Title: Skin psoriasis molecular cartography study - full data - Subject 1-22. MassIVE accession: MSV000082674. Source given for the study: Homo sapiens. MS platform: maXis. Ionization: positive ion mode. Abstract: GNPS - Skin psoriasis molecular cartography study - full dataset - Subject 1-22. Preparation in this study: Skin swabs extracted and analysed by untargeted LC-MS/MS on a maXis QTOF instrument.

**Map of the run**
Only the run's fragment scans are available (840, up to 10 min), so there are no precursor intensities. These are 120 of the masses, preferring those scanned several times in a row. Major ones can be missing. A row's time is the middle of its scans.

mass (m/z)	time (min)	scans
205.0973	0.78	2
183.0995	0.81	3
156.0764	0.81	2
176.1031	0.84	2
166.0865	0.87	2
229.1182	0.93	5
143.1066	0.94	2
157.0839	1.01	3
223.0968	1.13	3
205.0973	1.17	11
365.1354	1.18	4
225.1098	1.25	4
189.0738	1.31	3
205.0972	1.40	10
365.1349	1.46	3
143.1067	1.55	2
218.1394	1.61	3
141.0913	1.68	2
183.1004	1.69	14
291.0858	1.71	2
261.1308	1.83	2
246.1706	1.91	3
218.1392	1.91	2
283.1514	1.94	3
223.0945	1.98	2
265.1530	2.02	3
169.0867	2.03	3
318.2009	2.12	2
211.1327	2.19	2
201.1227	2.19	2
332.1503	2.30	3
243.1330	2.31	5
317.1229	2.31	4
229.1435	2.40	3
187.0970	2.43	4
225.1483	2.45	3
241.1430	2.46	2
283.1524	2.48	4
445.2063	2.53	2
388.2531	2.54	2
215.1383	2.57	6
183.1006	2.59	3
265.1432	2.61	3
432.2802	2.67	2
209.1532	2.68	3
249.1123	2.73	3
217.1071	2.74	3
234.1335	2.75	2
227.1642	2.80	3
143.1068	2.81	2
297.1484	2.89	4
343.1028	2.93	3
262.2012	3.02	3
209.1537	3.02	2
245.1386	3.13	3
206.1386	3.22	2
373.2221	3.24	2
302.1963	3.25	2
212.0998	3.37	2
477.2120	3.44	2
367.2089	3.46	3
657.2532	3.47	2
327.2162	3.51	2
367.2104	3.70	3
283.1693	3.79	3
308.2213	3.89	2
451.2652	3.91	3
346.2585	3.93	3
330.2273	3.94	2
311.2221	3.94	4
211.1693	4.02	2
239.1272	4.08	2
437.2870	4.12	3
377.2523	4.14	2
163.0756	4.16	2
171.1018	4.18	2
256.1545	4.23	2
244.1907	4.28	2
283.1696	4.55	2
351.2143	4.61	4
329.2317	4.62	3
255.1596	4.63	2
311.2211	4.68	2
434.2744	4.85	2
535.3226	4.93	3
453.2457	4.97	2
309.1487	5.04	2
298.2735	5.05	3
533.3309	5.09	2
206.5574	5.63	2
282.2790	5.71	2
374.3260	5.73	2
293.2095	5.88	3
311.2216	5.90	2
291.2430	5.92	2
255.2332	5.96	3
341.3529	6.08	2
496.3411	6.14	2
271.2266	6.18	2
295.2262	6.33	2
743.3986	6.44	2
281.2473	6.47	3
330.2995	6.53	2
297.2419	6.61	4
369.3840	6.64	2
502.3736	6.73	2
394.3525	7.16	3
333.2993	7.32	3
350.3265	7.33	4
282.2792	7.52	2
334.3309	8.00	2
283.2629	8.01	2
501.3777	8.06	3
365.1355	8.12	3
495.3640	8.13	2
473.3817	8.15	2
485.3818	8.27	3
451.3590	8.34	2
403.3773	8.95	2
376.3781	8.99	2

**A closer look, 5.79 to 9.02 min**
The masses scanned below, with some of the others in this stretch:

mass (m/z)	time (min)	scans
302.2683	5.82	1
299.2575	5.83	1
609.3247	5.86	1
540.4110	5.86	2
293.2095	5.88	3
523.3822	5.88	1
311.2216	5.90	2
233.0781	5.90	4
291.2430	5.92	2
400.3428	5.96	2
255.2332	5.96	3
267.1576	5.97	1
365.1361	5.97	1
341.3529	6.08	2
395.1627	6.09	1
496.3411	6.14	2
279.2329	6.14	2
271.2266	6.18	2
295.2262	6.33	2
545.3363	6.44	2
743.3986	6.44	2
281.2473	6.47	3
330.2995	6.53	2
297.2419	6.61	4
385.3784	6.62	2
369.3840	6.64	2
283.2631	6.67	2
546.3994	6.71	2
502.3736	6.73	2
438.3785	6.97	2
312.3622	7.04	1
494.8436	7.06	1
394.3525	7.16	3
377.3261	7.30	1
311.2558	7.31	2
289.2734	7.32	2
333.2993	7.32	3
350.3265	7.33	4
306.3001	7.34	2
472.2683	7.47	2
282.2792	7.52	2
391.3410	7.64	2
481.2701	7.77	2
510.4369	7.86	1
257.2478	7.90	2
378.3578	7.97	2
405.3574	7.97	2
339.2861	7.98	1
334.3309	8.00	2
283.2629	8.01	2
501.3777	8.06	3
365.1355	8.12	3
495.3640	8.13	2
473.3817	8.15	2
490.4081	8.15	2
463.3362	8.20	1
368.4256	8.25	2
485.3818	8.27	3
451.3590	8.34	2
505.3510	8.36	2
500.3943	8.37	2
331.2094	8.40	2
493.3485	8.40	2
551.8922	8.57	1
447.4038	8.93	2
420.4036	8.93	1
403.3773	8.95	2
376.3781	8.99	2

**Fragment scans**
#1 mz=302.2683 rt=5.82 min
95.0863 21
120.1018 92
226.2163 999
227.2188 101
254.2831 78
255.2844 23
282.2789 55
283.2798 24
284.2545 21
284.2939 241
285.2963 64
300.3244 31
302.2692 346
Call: Best ion formula, uncertain: C17H36NO3+. A better scan would help confirm this.
Peak assignments:
- 302.2692 precursor
- 226.2163 C14H28NO+
- 120.1018 C5H14NO2+

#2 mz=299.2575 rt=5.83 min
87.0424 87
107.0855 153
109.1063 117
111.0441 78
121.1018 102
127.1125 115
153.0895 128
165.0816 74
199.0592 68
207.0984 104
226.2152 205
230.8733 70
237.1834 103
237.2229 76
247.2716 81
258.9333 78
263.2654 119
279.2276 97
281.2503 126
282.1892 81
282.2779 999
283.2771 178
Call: Best ion formula, uncertain: C18H35O3+. Some main peaks are unassigned, so the spectrum may be mixed.

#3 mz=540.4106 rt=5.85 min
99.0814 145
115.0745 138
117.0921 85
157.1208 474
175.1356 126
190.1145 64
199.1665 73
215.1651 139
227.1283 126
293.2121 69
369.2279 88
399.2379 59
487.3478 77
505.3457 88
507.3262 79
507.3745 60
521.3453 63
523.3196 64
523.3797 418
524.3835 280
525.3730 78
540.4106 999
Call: Composition C27H58NO9+; not identified further. A better scan would help confirm this.

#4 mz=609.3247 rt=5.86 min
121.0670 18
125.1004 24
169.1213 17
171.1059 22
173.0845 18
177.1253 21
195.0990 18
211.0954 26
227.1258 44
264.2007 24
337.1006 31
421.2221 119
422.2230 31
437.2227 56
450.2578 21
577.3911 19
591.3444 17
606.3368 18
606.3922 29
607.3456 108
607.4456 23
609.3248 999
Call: Best ion formula, uncertain: C30H50NaO11+. Another ion of the same compound would help confirm this.

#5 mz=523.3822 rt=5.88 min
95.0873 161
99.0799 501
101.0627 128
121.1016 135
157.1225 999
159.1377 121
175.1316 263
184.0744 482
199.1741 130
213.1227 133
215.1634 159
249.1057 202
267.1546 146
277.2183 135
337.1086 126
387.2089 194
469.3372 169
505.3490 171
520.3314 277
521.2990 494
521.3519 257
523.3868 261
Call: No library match. Formula: undetermined. Fragments with one fitting formula: 121.1016 C9H13+.

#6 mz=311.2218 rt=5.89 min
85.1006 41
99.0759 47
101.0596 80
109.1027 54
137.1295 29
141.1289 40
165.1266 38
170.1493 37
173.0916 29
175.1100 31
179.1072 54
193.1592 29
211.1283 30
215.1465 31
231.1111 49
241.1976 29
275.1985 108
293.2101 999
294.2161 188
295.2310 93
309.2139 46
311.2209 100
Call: Ion C18H31O4+, likely [M+H]+ of C18H30O4; structure open.
Peak assignments:
- 293.2101 C18H29O3+
- 275.1985 C18H27O2+
- 179.1072 C11H15O2+
- 101.0596 C5H9O2+
- 85.1006 C6H13+

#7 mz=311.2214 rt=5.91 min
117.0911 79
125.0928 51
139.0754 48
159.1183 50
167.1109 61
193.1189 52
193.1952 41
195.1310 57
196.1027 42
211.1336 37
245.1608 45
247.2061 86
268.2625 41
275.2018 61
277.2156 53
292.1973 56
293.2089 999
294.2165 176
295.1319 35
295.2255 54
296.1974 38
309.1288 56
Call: Ion C18H31O4+, likely [M+H]+ of C18H30O4; structure open.
Peak assignments:
- 294.2165 C18H30O3+•
- 293.2089 C18H29O3+
- 275.2018 C18H27O2+
- 247.2061 C17H27O+
- 193.1952 C14H25+
- 139.0754 C8H11O2+
- 117.0911 C6H13O2+

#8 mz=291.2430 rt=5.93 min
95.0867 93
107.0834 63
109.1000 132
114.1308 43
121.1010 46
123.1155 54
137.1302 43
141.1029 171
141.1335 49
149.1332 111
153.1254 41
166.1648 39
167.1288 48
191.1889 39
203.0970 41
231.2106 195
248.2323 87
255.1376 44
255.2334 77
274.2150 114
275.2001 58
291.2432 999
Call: Best ion formula, uncertain: C18H31N2O+.

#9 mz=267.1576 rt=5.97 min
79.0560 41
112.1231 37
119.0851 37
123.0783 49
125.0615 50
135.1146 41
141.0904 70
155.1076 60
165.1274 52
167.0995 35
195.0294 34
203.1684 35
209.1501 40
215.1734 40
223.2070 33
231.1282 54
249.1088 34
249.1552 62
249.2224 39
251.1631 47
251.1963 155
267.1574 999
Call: Best ion formula, uncertain: C15H23O4+. A better scan would help confirm this.

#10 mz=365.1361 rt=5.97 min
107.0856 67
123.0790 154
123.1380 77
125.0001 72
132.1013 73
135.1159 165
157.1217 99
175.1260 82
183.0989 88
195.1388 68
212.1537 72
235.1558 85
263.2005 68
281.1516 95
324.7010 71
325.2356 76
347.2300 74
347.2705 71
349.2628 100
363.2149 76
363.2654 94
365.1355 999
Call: Best ion formula, uncertain: C20H22NaO5+.

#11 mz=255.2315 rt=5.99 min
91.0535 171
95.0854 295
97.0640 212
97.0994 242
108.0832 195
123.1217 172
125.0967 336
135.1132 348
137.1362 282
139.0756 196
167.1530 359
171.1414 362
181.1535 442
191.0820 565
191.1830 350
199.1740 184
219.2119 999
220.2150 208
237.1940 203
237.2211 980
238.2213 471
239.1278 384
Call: Composition C16H31O2+; not identified further. Some main peaks are unassigned, so the spectrum may be mixed.

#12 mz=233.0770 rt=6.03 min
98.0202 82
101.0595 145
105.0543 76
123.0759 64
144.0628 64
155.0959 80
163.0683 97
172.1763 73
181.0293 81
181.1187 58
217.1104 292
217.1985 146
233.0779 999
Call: Best ion formula, uncertain: C11H14NaO4+. A better scan would help confirm this.

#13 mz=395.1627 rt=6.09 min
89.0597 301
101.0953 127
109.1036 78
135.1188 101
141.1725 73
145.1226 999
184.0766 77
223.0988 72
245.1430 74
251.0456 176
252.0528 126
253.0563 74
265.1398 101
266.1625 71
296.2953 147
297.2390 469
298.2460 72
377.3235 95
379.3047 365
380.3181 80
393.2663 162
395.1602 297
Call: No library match. Formula: undetermined. Fragments with one fitting formula: 89.0597 C4H9O2+. Often a marker: 89.0597 (polyethylene glycol unit); isomers are possible.

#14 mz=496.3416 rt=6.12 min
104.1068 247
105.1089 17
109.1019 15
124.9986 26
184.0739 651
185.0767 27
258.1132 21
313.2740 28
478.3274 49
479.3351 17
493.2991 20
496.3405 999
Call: Fragments are those of a lysophosphatidylcholine. Mass fits LPC 16:0, C24H50NO7P, as [M+H]+. The spectrum gives chain length, not branching or attachment site.
Peak assignments:
- 496.3405 precursor
- 478.3274 C24H49NO6P+
- 313.2740 C19H37O3+
- 184.0739 C5H15NO4P+
- 104.1068 C5H14NO+

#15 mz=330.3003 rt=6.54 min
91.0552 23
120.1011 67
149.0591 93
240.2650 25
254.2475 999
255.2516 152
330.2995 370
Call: Ion C19H40NO3+, likely [M+H]+ of C19H39NO3; structure open.
Peak assignments:
- 330.2995 precursor
- 254.2475 C16H32NO+
- 120.1011 C5H14NO2+

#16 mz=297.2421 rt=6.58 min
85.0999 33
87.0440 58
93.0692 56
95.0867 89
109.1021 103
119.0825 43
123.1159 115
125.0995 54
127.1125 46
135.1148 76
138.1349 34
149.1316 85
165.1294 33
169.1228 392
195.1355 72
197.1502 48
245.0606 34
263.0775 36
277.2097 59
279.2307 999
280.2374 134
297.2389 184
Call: Composition C18H33O3+; not identified further.
Peak assignments:
- 297.2389 precursor
- 279.2307 C18H31O2+
- 169.1228 C10H17O2+
- 149.1316 C11H17+
- 127.1125 C8H15O+
- 123.1159 C9H15+
- 109.1021 C8H13+
- 93.0692 C7H9+
- 87.0440 C4H7O2+

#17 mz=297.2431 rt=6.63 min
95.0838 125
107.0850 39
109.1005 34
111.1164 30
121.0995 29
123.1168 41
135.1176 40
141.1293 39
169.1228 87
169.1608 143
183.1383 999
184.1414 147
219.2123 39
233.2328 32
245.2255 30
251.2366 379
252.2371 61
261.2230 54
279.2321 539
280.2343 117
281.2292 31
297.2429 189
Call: Composition C18H33O3+; not identified further.
Peak assignments:
- 297.2429 precursor
- 279.2321 C18H31O2+
- 261.2230 C18H29O+
- 251.2366 C17H31O+
- 183.1383 C11H19O2+
- 169.1228 C10H17O2+
- 123.1168 C9H15+

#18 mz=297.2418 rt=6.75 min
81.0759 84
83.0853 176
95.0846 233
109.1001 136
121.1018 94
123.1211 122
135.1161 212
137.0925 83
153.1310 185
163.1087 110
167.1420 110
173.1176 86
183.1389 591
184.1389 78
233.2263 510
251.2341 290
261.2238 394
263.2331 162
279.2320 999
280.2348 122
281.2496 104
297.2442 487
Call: Composition C18H33O3+; not identified further.
Peak assignments:
- 297.2442 precursor
- 279.2320 C18H31O2+
- 233.2263 C17H29+
- 183.1389 C11H19O2+
- 173.1176 C9H17O3+
- 167.1420 C11H19O+
- 135.1161 C10H15+
- 121.1018 C9H13+
- 109.1001 C8H13+
- 95.0846 C7H11+
- 83.0853 C6H11+

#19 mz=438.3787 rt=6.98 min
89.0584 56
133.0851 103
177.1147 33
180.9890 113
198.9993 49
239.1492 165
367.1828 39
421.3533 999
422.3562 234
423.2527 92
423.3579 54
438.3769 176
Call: Ion C23H52NO6+, likely [M+NH4]+ of C23H48O6; structure open. Class: Organooxygen compounds.
Peak assignments:
- 438.3769 precursor
- 421.3533 C23H49O6+
- 239.1492 C10H23O6+
Structure candidates for C23H48O6 [M+NH4]+, most likely first:
- 2-[2-[2-[2-(2-tridecoxyethoxy)ethoxy]ethoxy]ethoxy]ethanol, CCCCCCCCCCCCCOCCOCCOCCOCCOCCO 0.41
- not listed 0.59

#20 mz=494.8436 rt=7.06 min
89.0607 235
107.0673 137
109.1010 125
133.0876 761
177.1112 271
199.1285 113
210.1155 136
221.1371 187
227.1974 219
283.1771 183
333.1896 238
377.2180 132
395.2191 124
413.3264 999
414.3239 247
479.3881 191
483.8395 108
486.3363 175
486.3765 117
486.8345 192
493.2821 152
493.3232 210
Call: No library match. Formula: undetermined. Fragments with one fitting formula: 109.1010 C8H13+, 89.0607 C4H9O2+. Often a marker: 89.0607 (polyethylene glycol unit); isomers are possible.

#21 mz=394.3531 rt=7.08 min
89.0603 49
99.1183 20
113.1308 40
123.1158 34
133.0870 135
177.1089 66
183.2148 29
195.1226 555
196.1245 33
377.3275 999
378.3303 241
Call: Ion C21H48NO5+, likely [M+NH4]+ of C21H44O5; structure open. Class: Organooxygen compounds.
Peak assignments:
- 377.3275 C21H45O5+
- 195.1226 C8H19O5+
Structure candidates for C21H44O5 [M+NH4]+, most likely first:
- 2-[2-[2-(2-tridecoxyethoxy)ethoxy]ethoxy]ethanol, CCCCCCCCCCCCCOCCOCCOCCOCCO 0.25
- 2-[2-[2-[2-(11-methyldodecoxy)ethoxy]ethoxy]ethoxy]ethanol, CC(C)CCCCCCCCCCOCCOCCOCCOCCO 0.03
- not listed 0.72

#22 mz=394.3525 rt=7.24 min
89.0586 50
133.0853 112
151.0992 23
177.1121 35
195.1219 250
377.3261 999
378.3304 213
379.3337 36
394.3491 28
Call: Ion C21H48NO5+, likely [M+NH4]+ of C21H44O5; structure open. Class: Organooxygen compounds.
Peak assignments:
- 394.3491 precursor
- 377.3261 C21H45O5+
- 195.1219 C8H19O5+
Structure candidates for C21H44O5 [M+NH4]+, most likely first:
- 2-[2-[2-(2-tridecoxyethoxy)ethoxy]ethoxy]ethanol, CCCCCCCCCCCCCOCCOCCOCCOCCO 0.26
- 2-[2-[2-[2-(11-methyldodecoxy)ethoxy]ethoxy]ethoxy]ethanol, CC(C)CCCCCCCCCCOCCOCCOCCOCCO 0.03
- not listed 0.71

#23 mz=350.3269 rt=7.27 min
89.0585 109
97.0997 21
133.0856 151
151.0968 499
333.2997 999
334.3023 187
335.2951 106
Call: Ion C19H44NO4+, likely [M+NH4]+ of C19H40O4; structure open.
Peak assignments:
- 333.2997 C19H41O4+
- 151.0968 C6H15O4+
Structure candidates for C19H40O4 [M+NH4]+, most likely first:
- 2-[2-(2-tridecoxyethoxy)ethoxy]ethanol, CCCCCCCCCCCCCOCCOCCOCCO 0.50
- 2-[2-[2-(11-methyldodecoxy)ethoxy]ethoxy]ethanol, CC(C)CCCCCCCCCCOCCOCCOCCO 0.08
- not listed 0.42

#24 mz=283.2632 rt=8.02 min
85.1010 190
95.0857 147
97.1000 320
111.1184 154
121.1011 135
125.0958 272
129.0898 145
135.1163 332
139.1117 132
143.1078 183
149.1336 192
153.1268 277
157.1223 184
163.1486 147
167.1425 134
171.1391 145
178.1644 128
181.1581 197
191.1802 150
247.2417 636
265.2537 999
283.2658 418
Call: Composition C18H35O2+; not identified further. May be an in-source fragment.
Peak assignments:
- 283.2658 precursor
- 265.2537 C18H33O+
- 247.2417 C18H31+
- 181.1581 C12H21O+
- 171.1391 C10H19O2+
- 167.1425 C11H19O+
- 157.1223 C9H17O2+
- 153.1268 C10H17O+
- 139.1117 C9H15O+
- 135.1163 C10H15+
- 129.0898 C7H13O2+
- 125.0958 C8H13O+
- 121.1011 C9H13+
- 97.1000 C7H13+
- 95.0857 C7H11+
- 85.1010 C6H13+

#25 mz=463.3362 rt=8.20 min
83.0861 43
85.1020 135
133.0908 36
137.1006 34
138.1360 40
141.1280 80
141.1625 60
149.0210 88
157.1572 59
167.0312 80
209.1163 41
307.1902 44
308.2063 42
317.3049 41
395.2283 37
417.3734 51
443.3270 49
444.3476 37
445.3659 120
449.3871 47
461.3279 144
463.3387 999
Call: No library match. Formula: undetermined. Fragments with one fitting formula: 141.1625 C10H21+, 141.1280 C9H17O+, 85.1020 C6H13+, 83.0861 C6H11+.

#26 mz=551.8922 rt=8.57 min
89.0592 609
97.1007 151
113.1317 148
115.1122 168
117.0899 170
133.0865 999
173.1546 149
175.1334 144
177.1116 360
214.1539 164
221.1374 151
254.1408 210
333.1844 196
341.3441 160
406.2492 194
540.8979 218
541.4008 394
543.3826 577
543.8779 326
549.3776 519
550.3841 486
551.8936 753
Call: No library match. Formula: undetermined. Fragments with one fitting formula: 173.1546 C10H21O2+, 133.0865 C6H13O3+, 113.1317 C8H17+, 97.1007 C7H13+, 89.0592 C4H9O2+. Often a marker: 133.0865 (polyethylene glycol unit), 89.0592 (polyethylene glycol unit); isomers are possible.

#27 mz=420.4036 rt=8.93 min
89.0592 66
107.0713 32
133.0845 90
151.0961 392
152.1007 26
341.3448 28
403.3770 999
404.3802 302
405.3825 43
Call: [M+NH4]+ of C24H50O4; a weak lead is 2-[2-(2-octadecoxyethoxy)ethoxy]ethanol, CCCCCCCCCCCCCCCCCCOCCOCCOCCO or something close to it.
Peak assignments:
- 403.3770 C24H51O4+
- 151.0961 C6H15O4+
Structure candidates for C24H50O4 [M+NH4]+, most likely first:
- 2-[2-(2-octadecoxyethoxy)ethoxy]ethanol, CCCCCCCCCCCCCCCCCCOCCOCCOCCO 0.40
- CC(C)CCCCCCCCCCCCCCCOCCOCCOCCO (in silico) 0.03
- not listed 0.57

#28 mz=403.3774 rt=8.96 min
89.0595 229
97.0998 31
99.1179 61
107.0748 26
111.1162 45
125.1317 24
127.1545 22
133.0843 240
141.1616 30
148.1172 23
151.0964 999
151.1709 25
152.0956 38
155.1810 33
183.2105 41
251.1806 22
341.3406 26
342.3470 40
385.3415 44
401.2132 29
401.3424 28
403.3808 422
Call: Comes out with scan 27, and the two masses fit one molecule, C24H50O4, as [M+NH4]+ there and [M+H]+ here. So this ion is probably C24H51O4+.
Peak assignments:
- 403.3808 precursor
- 183.2105 C13H27+
- 151.0964 C6H15O4+
- 111.1162 C8H15+
- 99.1179 C7H15+
Structure candidates for C24H50O4 [M+H]+, most likely first:
- 2-[2-(2-octadecoxyethoxy)ethoxy]ethanol, CCCCCCCCCCCCCCCCCCOCCOCCOCCO 0.52
- not listed 0.48

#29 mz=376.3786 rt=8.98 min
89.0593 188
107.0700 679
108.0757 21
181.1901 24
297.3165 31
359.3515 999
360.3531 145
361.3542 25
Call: Ion C22H50NO3+, likely [M+NH4]+ of C22H46O3; structure open.
Peak assignments:
- 359.3515 C22H47O3+
- 107.0700 C4H11O3+
Structure candidates for C22H46O3 [M+NH4]+, most likely first:
- 2-(2-octadecoxyethoxy)ethanol, CCCCCCCCCCCCCCCCCCOCCOCCO 0.33
- 2-[2-(16-methylheptadecoxy)ethoxy]ethanol, CC(C)CCCCCCCCCCCCCCCOCCOCCO 0.03
- not listed 0.64

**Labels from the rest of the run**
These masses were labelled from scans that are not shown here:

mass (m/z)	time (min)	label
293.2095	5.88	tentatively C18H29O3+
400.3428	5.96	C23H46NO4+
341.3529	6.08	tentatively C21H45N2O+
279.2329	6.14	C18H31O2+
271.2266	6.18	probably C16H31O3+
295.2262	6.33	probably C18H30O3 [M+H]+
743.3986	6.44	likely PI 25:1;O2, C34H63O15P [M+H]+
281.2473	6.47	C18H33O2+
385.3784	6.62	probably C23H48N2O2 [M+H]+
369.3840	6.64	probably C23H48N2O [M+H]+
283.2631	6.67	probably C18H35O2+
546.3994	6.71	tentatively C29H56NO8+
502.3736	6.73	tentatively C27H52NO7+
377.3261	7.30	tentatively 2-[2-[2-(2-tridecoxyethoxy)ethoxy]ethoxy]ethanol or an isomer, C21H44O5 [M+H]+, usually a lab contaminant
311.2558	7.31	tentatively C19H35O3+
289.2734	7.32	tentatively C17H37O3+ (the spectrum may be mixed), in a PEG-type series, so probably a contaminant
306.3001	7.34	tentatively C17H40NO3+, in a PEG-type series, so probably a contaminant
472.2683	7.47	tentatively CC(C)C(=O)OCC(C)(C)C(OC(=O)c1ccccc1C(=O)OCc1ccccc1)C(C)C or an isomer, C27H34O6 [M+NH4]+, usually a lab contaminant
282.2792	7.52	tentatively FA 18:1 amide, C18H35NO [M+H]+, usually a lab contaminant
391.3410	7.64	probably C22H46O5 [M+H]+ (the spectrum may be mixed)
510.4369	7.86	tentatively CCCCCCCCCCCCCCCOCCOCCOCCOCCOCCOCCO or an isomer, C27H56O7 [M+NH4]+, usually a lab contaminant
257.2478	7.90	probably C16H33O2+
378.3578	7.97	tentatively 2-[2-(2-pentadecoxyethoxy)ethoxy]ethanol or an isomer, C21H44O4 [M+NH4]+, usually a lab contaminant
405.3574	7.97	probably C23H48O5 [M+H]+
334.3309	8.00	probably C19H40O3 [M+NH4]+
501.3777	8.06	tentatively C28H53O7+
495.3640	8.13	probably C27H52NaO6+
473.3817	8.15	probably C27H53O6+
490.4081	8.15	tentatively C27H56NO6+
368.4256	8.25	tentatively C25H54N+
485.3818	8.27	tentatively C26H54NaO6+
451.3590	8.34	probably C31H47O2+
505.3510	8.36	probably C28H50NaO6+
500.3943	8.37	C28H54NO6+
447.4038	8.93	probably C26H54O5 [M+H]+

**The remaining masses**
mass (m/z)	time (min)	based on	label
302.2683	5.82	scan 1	tentatively C17H36NO3+
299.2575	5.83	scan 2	tentatively C18H35O3+ (the spectrum may be mixed)
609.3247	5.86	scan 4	tentatively C30H50NaO11+
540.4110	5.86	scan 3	probably C27H58NO9+
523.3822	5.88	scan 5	no label
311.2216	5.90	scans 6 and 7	probably C18H30O4 [M+H]+
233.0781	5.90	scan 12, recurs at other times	tentatively C11H14NaO4+ (perhaps background, or a peak's tail)
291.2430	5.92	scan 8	tentatively C18H31N2O+
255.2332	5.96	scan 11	probably C16H31O2+ (the spectrum may be mixed)
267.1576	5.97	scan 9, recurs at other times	tentatively C15H23O4+ (perhaps background, or a peak's tail)
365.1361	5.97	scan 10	tentatively C20H22NaO5+
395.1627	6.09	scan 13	no label
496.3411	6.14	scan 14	LPC 16:0, C24H50NO7P [M+H]+
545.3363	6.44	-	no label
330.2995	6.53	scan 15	probably C19H39NO3 [M+H]+
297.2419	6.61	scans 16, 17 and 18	C18H33O3+
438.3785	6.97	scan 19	probably C23H48O6 [M+NH4]+, in a PEG-type series, so probably a contaminant
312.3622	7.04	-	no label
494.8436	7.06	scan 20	no label
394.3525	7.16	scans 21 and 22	probably C21H44O5 [M+NH4]+, in a PEG-type series, so probably a contaminant
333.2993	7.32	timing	probably [M+H]+ of the molecule that gives 350.3265 (C19H40O4), in a PEG-type series, so probably a contaminant
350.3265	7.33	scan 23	probably C19H40O4 [M+NH4]+, in a PEG-type series, so probably a contaminant
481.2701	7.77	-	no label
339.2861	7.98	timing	probably [M+Na]+ of the molecule that gives 334.3309 (C19H40O3)
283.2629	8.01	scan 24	C18H35O2+
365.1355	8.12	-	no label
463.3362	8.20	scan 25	no label
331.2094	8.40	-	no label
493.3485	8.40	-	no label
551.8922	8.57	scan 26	no label
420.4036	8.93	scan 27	tentatively 2-[2-(2-octadecoxyethoxy)ethoxy]ethanol or an isomer, C24H50O4 [M+NH4]+, usually a lab contaminant
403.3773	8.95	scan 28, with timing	probably [M+H]+ of the molecule that gives 420.4036 (tentatively 2-[2-(2-octadecoxyethoxy)ethoxy]ethanol or an isomer), usually a lab contaminant
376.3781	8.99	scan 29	probably C22H46O3 [M+NH4]+

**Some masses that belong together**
- At 7.33 min, 2 masses probably come from one molecule, C19H40O4, in a PEG-type series, so probably a contaminant: 350.3265 [M+NH4]+ and 333.2993 [M+H]+.
- At 8.00 min, 2 masses probably come from one molecule, C19H40O3: 334.3309 [M+NH4]+ and 339.2861 [M+Na]+.
- At 8.93 min, 2 masses probably come from one molecule, tentatively 2-[2-(2-octadecoxyethoxy)ethoxy]ethanol or an isomer (C24H50O4), usually a lab contaminant: 420.4036 [M+NH4]+ and 403.3773 [M+H]+.